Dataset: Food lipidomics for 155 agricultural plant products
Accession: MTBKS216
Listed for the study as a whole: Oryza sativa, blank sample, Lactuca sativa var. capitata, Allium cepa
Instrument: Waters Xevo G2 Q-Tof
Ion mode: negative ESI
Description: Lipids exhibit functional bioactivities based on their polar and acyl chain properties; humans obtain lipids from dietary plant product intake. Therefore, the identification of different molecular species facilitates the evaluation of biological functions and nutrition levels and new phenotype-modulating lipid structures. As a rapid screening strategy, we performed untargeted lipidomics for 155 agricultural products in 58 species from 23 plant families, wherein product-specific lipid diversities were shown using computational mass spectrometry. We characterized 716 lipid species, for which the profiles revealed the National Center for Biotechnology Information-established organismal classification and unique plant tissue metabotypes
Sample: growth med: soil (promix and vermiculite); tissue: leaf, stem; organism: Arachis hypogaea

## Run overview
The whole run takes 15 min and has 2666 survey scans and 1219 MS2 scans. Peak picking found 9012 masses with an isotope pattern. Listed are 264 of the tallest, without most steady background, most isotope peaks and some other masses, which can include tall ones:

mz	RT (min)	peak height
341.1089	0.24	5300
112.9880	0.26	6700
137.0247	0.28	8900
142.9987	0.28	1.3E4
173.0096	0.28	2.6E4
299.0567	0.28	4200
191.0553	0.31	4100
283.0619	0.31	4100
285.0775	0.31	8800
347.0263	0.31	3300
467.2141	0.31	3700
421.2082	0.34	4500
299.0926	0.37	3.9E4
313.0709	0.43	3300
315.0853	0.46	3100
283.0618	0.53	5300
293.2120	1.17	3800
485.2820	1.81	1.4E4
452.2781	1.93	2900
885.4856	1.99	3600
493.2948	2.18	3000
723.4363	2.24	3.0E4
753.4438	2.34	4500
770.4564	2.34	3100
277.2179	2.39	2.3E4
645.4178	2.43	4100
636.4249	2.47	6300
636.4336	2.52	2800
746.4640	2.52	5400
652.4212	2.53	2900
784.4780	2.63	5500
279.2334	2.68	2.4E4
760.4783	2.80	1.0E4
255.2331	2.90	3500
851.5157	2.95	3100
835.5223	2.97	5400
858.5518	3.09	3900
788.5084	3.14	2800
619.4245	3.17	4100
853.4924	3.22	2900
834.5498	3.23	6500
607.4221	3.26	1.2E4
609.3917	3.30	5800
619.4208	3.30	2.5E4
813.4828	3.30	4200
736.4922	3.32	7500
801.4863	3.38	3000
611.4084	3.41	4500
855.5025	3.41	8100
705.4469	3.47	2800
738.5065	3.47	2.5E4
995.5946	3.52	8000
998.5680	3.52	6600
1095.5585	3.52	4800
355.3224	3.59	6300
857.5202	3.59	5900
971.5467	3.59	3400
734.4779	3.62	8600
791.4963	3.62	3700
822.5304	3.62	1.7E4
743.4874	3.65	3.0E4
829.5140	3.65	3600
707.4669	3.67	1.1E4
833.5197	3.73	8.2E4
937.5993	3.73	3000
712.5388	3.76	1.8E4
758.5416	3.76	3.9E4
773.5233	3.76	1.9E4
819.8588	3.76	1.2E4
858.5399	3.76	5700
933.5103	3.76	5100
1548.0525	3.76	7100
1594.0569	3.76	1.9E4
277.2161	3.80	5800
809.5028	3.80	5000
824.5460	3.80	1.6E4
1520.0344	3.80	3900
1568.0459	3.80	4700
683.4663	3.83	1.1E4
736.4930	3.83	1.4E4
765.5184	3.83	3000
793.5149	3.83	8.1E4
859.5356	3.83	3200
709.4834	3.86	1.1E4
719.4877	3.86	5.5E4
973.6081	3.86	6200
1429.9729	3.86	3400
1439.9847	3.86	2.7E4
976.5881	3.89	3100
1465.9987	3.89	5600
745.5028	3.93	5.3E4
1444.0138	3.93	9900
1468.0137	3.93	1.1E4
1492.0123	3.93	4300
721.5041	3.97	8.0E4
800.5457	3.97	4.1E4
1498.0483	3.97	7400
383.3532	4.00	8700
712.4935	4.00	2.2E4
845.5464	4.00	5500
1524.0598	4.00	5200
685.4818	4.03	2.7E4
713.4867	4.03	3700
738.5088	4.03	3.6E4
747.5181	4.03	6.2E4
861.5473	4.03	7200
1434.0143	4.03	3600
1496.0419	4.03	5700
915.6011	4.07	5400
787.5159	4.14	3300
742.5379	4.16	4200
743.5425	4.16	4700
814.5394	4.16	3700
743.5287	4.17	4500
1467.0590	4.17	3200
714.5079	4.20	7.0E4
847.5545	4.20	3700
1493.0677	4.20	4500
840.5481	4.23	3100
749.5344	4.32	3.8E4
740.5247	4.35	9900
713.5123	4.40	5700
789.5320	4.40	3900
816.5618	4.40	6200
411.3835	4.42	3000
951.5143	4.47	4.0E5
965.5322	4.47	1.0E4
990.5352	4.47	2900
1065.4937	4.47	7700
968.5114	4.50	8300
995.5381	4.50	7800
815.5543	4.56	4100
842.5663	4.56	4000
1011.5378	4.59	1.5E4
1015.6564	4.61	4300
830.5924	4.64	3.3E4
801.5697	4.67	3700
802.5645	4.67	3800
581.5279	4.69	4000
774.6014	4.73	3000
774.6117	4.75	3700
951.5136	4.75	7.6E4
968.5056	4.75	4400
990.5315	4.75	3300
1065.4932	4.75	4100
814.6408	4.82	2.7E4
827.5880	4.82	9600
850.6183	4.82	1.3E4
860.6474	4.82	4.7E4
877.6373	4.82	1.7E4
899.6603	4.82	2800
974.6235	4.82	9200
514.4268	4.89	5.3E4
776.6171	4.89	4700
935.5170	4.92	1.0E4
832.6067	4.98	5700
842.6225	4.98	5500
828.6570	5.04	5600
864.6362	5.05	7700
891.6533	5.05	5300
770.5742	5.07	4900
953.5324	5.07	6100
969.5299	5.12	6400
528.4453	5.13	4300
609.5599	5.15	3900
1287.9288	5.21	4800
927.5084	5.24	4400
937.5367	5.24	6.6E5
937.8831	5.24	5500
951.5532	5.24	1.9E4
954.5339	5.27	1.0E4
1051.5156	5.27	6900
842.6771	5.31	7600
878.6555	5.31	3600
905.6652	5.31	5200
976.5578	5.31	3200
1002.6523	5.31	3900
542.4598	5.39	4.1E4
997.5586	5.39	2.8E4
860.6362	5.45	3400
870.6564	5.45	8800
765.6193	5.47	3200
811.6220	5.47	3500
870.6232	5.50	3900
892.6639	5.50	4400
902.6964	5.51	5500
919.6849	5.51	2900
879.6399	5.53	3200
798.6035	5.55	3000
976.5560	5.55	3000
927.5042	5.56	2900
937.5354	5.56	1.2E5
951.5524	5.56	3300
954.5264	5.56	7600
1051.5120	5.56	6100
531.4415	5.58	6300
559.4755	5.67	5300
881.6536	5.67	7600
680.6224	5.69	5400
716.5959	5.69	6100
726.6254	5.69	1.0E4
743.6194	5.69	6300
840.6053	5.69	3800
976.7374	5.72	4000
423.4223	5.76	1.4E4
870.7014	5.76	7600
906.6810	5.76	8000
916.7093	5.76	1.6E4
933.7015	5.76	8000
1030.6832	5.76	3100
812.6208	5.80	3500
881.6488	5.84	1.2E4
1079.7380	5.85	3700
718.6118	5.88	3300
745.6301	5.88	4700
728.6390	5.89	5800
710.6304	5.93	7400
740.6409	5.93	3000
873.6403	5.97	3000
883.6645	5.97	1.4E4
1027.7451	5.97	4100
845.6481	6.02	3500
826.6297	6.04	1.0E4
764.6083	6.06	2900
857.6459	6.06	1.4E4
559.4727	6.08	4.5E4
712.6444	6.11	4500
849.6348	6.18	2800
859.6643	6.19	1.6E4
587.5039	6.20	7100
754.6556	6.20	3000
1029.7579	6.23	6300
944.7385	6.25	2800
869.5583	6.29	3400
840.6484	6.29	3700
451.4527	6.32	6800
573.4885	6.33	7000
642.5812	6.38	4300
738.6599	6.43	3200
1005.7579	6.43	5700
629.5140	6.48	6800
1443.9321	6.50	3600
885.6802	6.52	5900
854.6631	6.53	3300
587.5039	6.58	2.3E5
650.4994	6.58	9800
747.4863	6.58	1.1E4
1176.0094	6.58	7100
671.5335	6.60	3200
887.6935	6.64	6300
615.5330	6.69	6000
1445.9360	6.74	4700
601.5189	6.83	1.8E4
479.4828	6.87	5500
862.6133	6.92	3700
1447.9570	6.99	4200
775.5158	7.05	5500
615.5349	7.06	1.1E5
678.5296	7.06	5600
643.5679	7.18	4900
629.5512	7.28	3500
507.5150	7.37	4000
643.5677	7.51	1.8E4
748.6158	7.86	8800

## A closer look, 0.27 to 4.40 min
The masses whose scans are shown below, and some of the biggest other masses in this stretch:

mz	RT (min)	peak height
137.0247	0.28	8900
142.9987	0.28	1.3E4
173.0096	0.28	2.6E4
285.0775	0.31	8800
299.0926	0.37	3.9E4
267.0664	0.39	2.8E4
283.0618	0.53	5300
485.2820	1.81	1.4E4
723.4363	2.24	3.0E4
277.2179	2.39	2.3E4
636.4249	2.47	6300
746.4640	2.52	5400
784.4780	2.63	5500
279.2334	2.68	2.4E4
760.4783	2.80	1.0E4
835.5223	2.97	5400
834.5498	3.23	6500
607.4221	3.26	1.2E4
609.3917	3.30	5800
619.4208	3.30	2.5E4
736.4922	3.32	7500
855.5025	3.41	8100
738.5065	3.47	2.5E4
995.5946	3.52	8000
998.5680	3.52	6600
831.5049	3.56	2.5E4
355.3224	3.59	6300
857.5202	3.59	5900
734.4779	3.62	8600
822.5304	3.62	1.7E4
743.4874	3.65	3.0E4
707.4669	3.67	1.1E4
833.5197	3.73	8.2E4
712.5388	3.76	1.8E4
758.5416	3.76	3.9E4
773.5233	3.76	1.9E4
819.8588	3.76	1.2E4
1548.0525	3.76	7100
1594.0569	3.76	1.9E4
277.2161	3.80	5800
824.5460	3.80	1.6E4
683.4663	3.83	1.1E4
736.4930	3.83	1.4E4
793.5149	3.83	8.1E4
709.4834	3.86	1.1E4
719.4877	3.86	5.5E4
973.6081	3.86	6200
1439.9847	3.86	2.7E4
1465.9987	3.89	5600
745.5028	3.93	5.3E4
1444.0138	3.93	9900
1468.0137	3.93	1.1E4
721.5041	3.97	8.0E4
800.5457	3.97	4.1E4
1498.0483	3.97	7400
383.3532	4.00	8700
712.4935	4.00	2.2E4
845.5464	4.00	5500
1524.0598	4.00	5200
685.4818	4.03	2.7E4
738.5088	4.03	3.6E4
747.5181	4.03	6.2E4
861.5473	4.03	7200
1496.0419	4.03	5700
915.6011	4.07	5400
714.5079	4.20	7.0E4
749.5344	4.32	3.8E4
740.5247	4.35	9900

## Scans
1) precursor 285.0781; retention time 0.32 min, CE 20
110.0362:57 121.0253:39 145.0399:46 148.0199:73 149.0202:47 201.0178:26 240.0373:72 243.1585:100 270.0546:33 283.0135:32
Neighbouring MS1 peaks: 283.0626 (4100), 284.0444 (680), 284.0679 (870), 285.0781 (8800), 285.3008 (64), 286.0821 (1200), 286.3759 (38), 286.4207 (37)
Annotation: Tentative composition C16H13O5-. This ion alone may not settle the call. Some main peaks are unassigned, so the spectrum may be mixed.

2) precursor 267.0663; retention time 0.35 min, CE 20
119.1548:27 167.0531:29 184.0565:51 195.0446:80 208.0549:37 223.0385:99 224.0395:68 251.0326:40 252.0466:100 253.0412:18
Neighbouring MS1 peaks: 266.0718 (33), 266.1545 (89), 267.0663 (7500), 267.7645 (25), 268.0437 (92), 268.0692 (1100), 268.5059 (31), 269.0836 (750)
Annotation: Composition C16H11O4-; not identified further. Some main peaks are unassigned, so the spectrum may be mixed.

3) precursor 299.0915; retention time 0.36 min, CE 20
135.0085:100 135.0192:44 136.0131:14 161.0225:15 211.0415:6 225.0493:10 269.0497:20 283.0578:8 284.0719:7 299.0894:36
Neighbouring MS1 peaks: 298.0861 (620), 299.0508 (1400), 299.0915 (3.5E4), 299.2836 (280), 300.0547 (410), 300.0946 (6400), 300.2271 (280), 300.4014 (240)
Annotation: Ion C17H15O5-, likely [M-H]- of C17H16O5; structure open. Confidence 0.93.

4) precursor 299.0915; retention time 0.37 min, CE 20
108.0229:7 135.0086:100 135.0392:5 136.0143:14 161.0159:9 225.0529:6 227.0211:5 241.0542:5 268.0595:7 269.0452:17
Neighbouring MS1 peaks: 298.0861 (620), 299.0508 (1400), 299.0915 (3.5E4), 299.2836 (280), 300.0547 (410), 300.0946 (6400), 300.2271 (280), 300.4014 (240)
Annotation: Ion C17H15O5-, likely [M-H]- of C17H16O5; structure open. Confidence 0.93. Class: Flavonoids.
Fragment ions: m/z 269.0452 C15H9O5- (loss of C2H6)

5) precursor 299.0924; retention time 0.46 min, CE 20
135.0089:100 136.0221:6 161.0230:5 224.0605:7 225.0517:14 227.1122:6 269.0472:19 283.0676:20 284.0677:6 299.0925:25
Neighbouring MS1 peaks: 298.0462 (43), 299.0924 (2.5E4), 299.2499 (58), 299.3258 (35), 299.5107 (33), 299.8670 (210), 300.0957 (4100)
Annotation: Composition C17H15O5-; not identified further. Confidence 0.98. Class: Flavonoids.

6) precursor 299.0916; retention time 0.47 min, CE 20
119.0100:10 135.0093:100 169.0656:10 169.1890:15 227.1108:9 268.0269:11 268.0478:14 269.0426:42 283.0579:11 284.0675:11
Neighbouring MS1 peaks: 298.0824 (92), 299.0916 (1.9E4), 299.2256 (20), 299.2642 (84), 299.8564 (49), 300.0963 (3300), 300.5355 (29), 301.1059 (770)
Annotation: Ion C17H15O5-, likely [M-H]- of C17H16O5; structure open. Confidence 0.93.
Fragment ions: m/z 169.0656 C12H9O-; m/z 284.0675 C16H12O5-•

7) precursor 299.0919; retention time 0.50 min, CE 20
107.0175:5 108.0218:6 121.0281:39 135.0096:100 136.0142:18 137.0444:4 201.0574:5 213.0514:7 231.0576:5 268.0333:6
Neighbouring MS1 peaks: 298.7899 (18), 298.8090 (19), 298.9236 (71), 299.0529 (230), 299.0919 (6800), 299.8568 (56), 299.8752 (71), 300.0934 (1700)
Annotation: Ion C17H15O5-, likely [M-H]- of C17H16O5; structure open. Confidence 0.88.
Possible structures for C17H16O5 [M-H]- (probability): 12% COc1ccc(C2COc3cc(O)ccc3C2=O)c(OC)c1; 6% O=C(Cc1ccc2c(c1)OCCCO2)c1ccc(O)cc1O; 6% ethyl 4-[2-(2,4-dihydroxyphenyl)-2-oxoethyl]benzoate, CCOC(=O)c1ccc(CC(=O)c2ccc(O)cc2O)cc1; 76% something else

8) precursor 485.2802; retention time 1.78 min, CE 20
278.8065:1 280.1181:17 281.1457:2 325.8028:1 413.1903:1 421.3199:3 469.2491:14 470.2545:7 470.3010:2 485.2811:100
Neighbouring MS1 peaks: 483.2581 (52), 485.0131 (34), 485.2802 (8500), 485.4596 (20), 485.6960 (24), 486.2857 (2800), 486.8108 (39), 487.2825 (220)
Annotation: Tentative composition C29H42O4P-. A better scan would help confirm this.

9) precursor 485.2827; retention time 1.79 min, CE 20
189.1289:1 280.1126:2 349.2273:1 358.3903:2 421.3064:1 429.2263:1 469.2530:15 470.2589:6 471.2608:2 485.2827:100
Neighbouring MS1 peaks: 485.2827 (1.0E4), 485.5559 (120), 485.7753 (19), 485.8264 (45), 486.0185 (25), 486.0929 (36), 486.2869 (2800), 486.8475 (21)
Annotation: [M-H]- of C29H43O4P; best candidate, uncertain: CC(C)(C)c1cc2c(c(C(C)(C)C)c1)OP(=O)(O)Oc1c(cc(C(C)(C)C)cc1C(C)(C)C)C2. A better scan would help confirm this. Confidence 0.58.
Fragment ions: m/z 189.1289 C13H17O-; m/z 469.2530 C28H38O4P- (loss of CH4); m/z 485.2827 precursor
Possible structures for C29H43O4P [M-H]- (probability): 58% CC(C)(C)c1cc2c(c(C(C)(C)C)c1)OP(=O)(O)Oc1c(cc(C(C)(C)C)cc1C(C)(C)C)C2; 42% something else

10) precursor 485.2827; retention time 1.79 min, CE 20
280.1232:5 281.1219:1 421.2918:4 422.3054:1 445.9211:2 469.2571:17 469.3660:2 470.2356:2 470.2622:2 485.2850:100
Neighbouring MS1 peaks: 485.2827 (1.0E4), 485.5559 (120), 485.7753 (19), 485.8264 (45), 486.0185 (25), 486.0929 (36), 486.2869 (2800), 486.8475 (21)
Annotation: Tentative composition C29H42O4P-. A better scan would help confirm this.

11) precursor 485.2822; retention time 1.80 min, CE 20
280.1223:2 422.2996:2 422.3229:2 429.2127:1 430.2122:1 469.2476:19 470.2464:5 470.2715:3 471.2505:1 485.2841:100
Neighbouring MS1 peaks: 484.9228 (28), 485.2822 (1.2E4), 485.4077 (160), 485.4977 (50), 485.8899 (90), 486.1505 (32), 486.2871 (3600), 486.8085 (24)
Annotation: Tentative composition C29H42O4P-. A better scan would help confirm this.

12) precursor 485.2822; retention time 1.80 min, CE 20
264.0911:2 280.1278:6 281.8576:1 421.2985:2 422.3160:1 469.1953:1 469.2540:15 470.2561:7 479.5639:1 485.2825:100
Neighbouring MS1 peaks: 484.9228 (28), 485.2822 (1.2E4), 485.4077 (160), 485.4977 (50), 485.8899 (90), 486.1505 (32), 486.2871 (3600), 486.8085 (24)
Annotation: Tentative composition C29H42O4P-. A better scan would help confirm this.

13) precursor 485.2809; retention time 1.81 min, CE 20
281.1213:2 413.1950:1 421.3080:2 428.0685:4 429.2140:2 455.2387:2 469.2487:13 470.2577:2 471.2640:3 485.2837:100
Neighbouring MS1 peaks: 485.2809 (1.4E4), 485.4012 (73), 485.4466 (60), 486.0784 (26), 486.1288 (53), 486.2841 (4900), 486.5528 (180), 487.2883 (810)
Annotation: [M-H]- of C29H43O4P; best candidate, uncertain: CC(C)(C)c1cc2c(c(C(C)(C)C)c1)OP(=O)(O)Oc1c(cc(C(C)(C)C)cc1C(C)(C)C)C2. A better scan would help confirm this. Confidence 0.58.
Fragment ions: m/z 469.2487 C28H38O4P- (loss of CH4); m/z 470.2577 C28H39O4P-•; m/z 471.2640 C28H40O4P- (loss of CH2); m/z 485.2837 precursor
Possible structures for C29H43O4P [M-H]- (probability): 58% CC(C)(C)c1cc2c(c(C(C)(C)C)c1)OP(=O)(O)Oc1c(cc(C(C)(C)C)cc1C(C)(C)C)C2; 42% something else

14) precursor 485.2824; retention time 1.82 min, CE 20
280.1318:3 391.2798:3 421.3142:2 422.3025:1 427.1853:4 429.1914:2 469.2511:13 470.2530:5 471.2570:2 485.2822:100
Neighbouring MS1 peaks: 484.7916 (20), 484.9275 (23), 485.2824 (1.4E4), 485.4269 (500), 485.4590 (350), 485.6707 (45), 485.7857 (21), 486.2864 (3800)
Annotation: Tentative composition C29H42O4P-. A better scan would help confirm this.

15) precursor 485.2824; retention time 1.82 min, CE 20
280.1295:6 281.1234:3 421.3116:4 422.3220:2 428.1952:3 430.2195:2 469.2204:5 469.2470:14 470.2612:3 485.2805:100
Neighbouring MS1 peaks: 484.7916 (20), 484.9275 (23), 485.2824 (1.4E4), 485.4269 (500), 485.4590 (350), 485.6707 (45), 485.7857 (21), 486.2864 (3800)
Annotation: Tentative composition C29H42O4P-. A better scan would help confirm this.

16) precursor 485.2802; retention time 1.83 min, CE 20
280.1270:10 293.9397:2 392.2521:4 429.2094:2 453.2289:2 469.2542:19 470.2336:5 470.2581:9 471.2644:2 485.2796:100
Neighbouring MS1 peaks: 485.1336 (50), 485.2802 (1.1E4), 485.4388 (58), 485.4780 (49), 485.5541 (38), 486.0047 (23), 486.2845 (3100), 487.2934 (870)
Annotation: Tentative composition C29H42O4P-. A better scan would help confirm this.

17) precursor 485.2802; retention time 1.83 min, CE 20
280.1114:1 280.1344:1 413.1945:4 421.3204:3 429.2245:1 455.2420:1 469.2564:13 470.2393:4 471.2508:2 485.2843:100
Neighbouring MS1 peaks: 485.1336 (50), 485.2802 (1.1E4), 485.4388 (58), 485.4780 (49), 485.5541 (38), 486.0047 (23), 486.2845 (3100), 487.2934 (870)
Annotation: Tentative composition C29H42O4P-. A better scan would help confirm this.

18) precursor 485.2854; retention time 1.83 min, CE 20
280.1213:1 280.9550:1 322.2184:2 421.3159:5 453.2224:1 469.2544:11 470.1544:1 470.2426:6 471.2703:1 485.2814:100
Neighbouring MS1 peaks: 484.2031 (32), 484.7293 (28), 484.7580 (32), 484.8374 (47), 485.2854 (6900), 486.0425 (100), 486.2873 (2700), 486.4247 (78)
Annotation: Tentative composition C29H42O4P-. A better scan would help confirm this.

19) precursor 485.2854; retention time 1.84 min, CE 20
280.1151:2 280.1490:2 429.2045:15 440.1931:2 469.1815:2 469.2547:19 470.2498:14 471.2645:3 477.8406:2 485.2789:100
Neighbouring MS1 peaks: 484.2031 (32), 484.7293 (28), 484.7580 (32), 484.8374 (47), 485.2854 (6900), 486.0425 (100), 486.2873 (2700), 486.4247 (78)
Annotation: Tentative composition C29H42O4P-. A better scan would help confirm this.

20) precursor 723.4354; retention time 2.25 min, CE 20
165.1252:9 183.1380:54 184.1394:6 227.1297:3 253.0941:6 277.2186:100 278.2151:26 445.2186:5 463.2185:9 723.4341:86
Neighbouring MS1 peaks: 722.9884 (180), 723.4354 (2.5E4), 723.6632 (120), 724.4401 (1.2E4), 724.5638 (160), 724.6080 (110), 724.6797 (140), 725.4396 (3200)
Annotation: Tentative composition C39H63O12-. Confidence 0.50.
Fragment ions: m/z 183.1380 C11H19O2-; m/z 253.0941 C9H17O8-; m/z 277.2186 C18H29O2-; m/z 463.2185 C21H35O11-; m/z 723.4341 precursor

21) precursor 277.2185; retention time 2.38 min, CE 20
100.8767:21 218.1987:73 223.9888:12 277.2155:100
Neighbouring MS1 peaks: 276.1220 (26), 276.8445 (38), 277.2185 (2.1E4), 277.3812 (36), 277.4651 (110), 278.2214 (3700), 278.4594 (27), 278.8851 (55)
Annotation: Tentative composition C18H29O2-. A better scan would help confirm this. Some main peaks are unassigned, so the spectrum may be mixed.

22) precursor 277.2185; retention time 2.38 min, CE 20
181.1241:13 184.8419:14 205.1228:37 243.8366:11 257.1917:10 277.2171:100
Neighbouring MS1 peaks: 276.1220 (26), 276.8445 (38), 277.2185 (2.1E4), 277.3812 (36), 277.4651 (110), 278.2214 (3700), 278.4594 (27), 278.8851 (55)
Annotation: Tentative composition C18H29O2-. Confidence 0.51.
Fragment ions: m/z 181.1241 C11H17O2- (loss of C7H12); m/z 205.1228 C13H17O2- (loss of C5H12); m/z 277.2171 precursor

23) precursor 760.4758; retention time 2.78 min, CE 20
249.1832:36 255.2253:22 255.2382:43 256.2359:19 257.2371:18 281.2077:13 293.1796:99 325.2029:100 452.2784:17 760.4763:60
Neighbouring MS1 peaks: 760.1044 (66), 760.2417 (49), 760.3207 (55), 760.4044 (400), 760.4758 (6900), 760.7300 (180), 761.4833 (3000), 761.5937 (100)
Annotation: Ion C39H71NO11P-, likely [M-H]- of C39H72NO11P; structure open. Confidence 0.93. Class: Glycerophospholipids.
Fragment ions: m/z 293.1796 C20H23NO-•; m/z 325.2029 C18H29O5-; m/z 452.2784 C21H43NO7P-; m/z 760.4763 precursor

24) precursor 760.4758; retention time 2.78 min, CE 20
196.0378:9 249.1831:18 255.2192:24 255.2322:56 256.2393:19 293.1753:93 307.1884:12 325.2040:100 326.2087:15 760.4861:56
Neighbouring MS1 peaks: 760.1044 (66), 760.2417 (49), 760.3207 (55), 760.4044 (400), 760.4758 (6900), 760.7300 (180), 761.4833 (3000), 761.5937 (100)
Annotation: Ion C39H71NO11P-, likely [M-H]- of C39H72NO11P; structure open. Confidence 0.95. Class: Glycerophospholipids.
Fragment ions: m/z 196.0378 C5H11NO5P-; m/z 255.2322 C16H31O2-; m/z 293.1753 C17H25O4-; m/z 325.2040 C21H27NO2-•

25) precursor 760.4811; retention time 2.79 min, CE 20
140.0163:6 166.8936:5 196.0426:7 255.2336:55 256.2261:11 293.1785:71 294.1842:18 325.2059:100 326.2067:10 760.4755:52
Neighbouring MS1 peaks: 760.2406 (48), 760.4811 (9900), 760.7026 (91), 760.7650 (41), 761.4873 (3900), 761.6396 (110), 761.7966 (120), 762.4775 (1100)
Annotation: Ion C39H71NO11P-, likely [M-H]- of C39H72NO11P; structure open. Confidence 0.93. Class: Glycerophospholipids.
Fragment ions: m/z 255.2336 C16H31O2-; m/z 293.1785 C20H23NO-•; m/z 325.2059 C21H27NO2-•; m/z 760.4755 precursor

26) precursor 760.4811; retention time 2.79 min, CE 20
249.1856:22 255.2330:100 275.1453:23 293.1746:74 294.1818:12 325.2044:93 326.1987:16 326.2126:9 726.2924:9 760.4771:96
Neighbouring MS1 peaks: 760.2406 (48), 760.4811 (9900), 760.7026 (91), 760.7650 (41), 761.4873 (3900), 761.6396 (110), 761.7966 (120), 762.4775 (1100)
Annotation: Ion C39H71NO11P-, likely [M-H]- of C39H72NO11P; structure open. Confidence 0.93. Class: Glycerophospholipids.
Fragment ions: m/z 249.1856 C16H25O2-; m/z 255.2330 C16H31O2-; m/z 275.1453 C20H19O-; m/z 293.1746 C17H25O4-; m/z 294.1818 C13H29NO4P-; m/z 325.2044 C21H27NO2-•; m/z 326.1987 C17H28NO5-; m/z 326.2126 C21H28NO2-; m/z 760.4771 precursor

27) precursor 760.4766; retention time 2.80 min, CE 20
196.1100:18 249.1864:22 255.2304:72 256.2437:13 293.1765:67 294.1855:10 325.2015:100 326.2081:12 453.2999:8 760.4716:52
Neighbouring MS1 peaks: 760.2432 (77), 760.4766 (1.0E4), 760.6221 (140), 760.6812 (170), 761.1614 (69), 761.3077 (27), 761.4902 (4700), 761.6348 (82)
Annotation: Ion C39H71NO11P-, likely [M-H]- of C39H72NO11P; structure open. Confidence 0.93. Class: Glycerophospholipids.
Fragment ions: m/z 196.1100 C7H19NO3P-; m/z 249.1864 C16H25O2-; m/z 293.1765 C17H25O4-; m/z 294.1855 C20H24NO-; m/z 325.2015 C18H29O5-; m/z 326.2081 C14H33NO5P-; m/z 453.2999 C22H46O7P-; m/z 760.4716 precursor

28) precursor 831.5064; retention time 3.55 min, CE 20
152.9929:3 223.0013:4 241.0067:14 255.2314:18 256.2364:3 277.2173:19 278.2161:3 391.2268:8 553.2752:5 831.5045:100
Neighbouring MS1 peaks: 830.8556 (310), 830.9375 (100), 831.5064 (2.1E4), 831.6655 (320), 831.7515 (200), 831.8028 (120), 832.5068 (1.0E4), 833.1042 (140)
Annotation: Ion C43H76O13P-, likely [M-H]- of C43H77O13P; structure open. Confidence 0.99. Class: Glycerophospholipids.
Fragment ions: m/z 223.0013 C6H8O7P-; m/z 255.2314 C16H31O2-; m/z 277.2173 C18H29O2-; m/z 553.2752 C25H46O11P-; m/z 831.5045 precursor

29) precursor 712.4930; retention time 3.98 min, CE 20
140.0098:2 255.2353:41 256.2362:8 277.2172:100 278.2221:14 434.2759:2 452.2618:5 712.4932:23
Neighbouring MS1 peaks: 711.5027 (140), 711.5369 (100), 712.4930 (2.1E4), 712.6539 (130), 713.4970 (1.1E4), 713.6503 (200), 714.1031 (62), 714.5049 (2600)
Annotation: Ion C39H71NO8P-, likely [M-H]- of C39H72NO8P; structure open. Confidence 0.93. Class: Glycerophospholipids. A better scan would help confirm this.
Fragment ions: m/z 277.2172 C18H29O2-; m/z 712.4932 precursor
Possible structures for C39H72NO8P [M-H]- (probability): 9% CCC=CCC=CCC=CCCCCCCCC(=O)OCC(O)COP(=O)(O)OCCNC(=O)CCCCCCCCCCCCCCC; 91% something else

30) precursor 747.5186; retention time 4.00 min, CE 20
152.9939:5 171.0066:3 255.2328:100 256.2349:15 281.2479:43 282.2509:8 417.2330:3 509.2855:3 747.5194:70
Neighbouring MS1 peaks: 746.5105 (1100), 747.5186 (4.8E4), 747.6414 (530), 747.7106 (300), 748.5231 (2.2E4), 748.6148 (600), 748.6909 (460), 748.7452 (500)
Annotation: Composition C40H76O10P-; not identified further. Confidence 1.00. Class: Glycerophospholipids.
Fragment ions: m/z 255.2328 C16H31O2-; m/z 281.2479 C18H33O2-; m/z 747.5194 precursor

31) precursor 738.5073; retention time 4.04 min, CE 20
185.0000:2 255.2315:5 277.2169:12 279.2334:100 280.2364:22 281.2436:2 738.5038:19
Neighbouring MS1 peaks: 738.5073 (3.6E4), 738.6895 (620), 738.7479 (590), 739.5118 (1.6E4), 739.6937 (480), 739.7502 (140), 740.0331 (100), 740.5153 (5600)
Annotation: Ion C41H73NO8P-, likely [M-H]- of C41H74NO8P; structure open. Confidence 1.00. Class: Glycerophospholipids.
Fragment ions: m/z 255.2315 C16H31O2-; m/z 277.2169 C18H29O2-; m/z 279.2334 C18H31O2-; m/z 738.5038 precursor

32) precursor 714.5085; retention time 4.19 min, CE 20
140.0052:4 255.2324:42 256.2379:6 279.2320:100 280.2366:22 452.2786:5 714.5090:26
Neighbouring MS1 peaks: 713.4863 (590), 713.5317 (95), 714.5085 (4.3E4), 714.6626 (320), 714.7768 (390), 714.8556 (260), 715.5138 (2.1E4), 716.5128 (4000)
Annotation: phosphatidylethanolamine; PE 16:0_18:2; C39H74NO8P; [M-H]-. Chain lengths come from the fragments; sn-positions and double-bond positions are open.
Fragment ions: m/z 255.2324 C16H31O2-; m/z 279.2320 C18H31O2-; m/z 452.2786 C21H43NO7P-; m/z 714.5090 precursor

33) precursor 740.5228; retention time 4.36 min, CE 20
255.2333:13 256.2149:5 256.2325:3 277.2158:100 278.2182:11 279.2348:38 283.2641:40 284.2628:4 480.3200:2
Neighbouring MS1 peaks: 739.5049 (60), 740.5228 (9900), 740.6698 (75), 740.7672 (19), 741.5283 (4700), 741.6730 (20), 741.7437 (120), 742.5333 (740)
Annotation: Ion C41H75NO8P-, likely [M-H]- of C41H76NO8P; structure open. Confidence 0.98. Class: Glycerophospholipids.
Fragment ions: m/z 255.2333 C16H31O2-; m/z 277.2158 C18H29O2-; m/z 283.2641 C18H35O2-

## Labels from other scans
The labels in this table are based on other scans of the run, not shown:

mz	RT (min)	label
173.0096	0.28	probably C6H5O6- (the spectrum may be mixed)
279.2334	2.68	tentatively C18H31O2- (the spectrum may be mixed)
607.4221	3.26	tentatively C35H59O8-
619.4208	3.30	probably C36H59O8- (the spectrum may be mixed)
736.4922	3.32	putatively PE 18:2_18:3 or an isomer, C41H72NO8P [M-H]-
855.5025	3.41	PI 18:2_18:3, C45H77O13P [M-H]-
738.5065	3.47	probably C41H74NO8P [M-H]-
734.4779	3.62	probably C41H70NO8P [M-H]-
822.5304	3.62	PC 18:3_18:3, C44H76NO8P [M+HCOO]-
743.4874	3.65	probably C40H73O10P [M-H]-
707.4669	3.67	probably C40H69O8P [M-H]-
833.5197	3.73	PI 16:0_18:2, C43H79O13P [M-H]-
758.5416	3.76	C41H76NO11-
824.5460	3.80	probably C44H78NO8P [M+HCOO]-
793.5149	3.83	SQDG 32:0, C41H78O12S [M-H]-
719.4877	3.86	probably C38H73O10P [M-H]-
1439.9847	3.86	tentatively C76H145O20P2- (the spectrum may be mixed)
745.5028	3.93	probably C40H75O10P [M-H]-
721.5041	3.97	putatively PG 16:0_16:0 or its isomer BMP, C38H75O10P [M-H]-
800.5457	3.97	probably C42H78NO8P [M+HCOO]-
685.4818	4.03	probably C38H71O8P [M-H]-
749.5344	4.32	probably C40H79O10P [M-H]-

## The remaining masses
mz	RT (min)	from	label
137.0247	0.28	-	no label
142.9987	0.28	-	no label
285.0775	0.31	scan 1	tentatively C16H13O5- (the spectrum may be mixed)
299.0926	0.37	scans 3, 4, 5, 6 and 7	probably C17H16O5 [M-H]-
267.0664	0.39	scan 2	probably C16H11O4- (the spectrum may be mixed)
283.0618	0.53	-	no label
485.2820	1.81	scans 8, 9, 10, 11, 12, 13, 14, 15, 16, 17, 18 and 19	tentatively CC(C)(C)c1cc2c(c(C(C)(C)C)c1)OP(=O)(O)Oc1c(cc(C(C)(C)C)cc1C(C)(C)C)C2, C29H43O4P [M-H]-, usually a lab contaminant
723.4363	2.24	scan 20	tentatively C39H63O12-
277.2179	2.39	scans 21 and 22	tentatively C18H29O2- (the spectrum may be mixed)
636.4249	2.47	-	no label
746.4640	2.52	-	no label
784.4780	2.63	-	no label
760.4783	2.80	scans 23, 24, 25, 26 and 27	probably C39H72NO11P [M-H]-
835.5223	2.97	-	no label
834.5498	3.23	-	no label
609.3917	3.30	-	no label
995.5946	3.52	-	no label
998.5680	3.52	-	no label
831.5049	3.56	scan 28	probably C43H77O13P [M-H]-
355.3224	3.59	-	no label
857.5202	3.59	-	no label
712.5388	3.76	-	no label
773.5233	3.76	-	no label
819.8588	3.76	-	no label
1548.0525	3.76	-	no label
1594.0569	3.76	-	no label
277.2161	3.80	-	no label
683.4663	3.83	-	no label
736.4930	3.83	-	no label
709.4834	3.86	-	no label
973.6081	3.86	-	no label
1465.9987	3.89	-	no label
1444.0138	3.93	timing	probably [2M-H]- of the molecule that gives 721.5041 (putatively PG 16:0_16:0 or its isomer BMP)
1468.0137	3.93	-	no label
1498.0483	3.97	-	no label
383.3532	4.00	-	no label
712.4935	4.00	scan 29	probably C39H72NO8P [M-H]-
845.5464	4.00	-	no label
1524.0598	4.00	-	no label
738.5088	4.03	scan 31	probably C41H74NO8P [M-H]-
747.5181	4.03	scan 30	C40H76O10P-
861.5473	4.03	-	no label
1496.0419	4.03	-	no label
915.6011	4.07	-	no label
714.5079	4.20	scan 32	PE 16:0_18:2, C39H74NO8P [M-H]-
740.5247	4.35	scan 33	probably C41H76NO8P [M-H]-

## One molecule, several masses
- At 3.97 min, 2 masses probably come from one molecule, putatively PG 16:0_16:0 or its isomer BMP (C38H75O10P): 721.5041 [M-H]- and 1444.0138 [2M-H]-.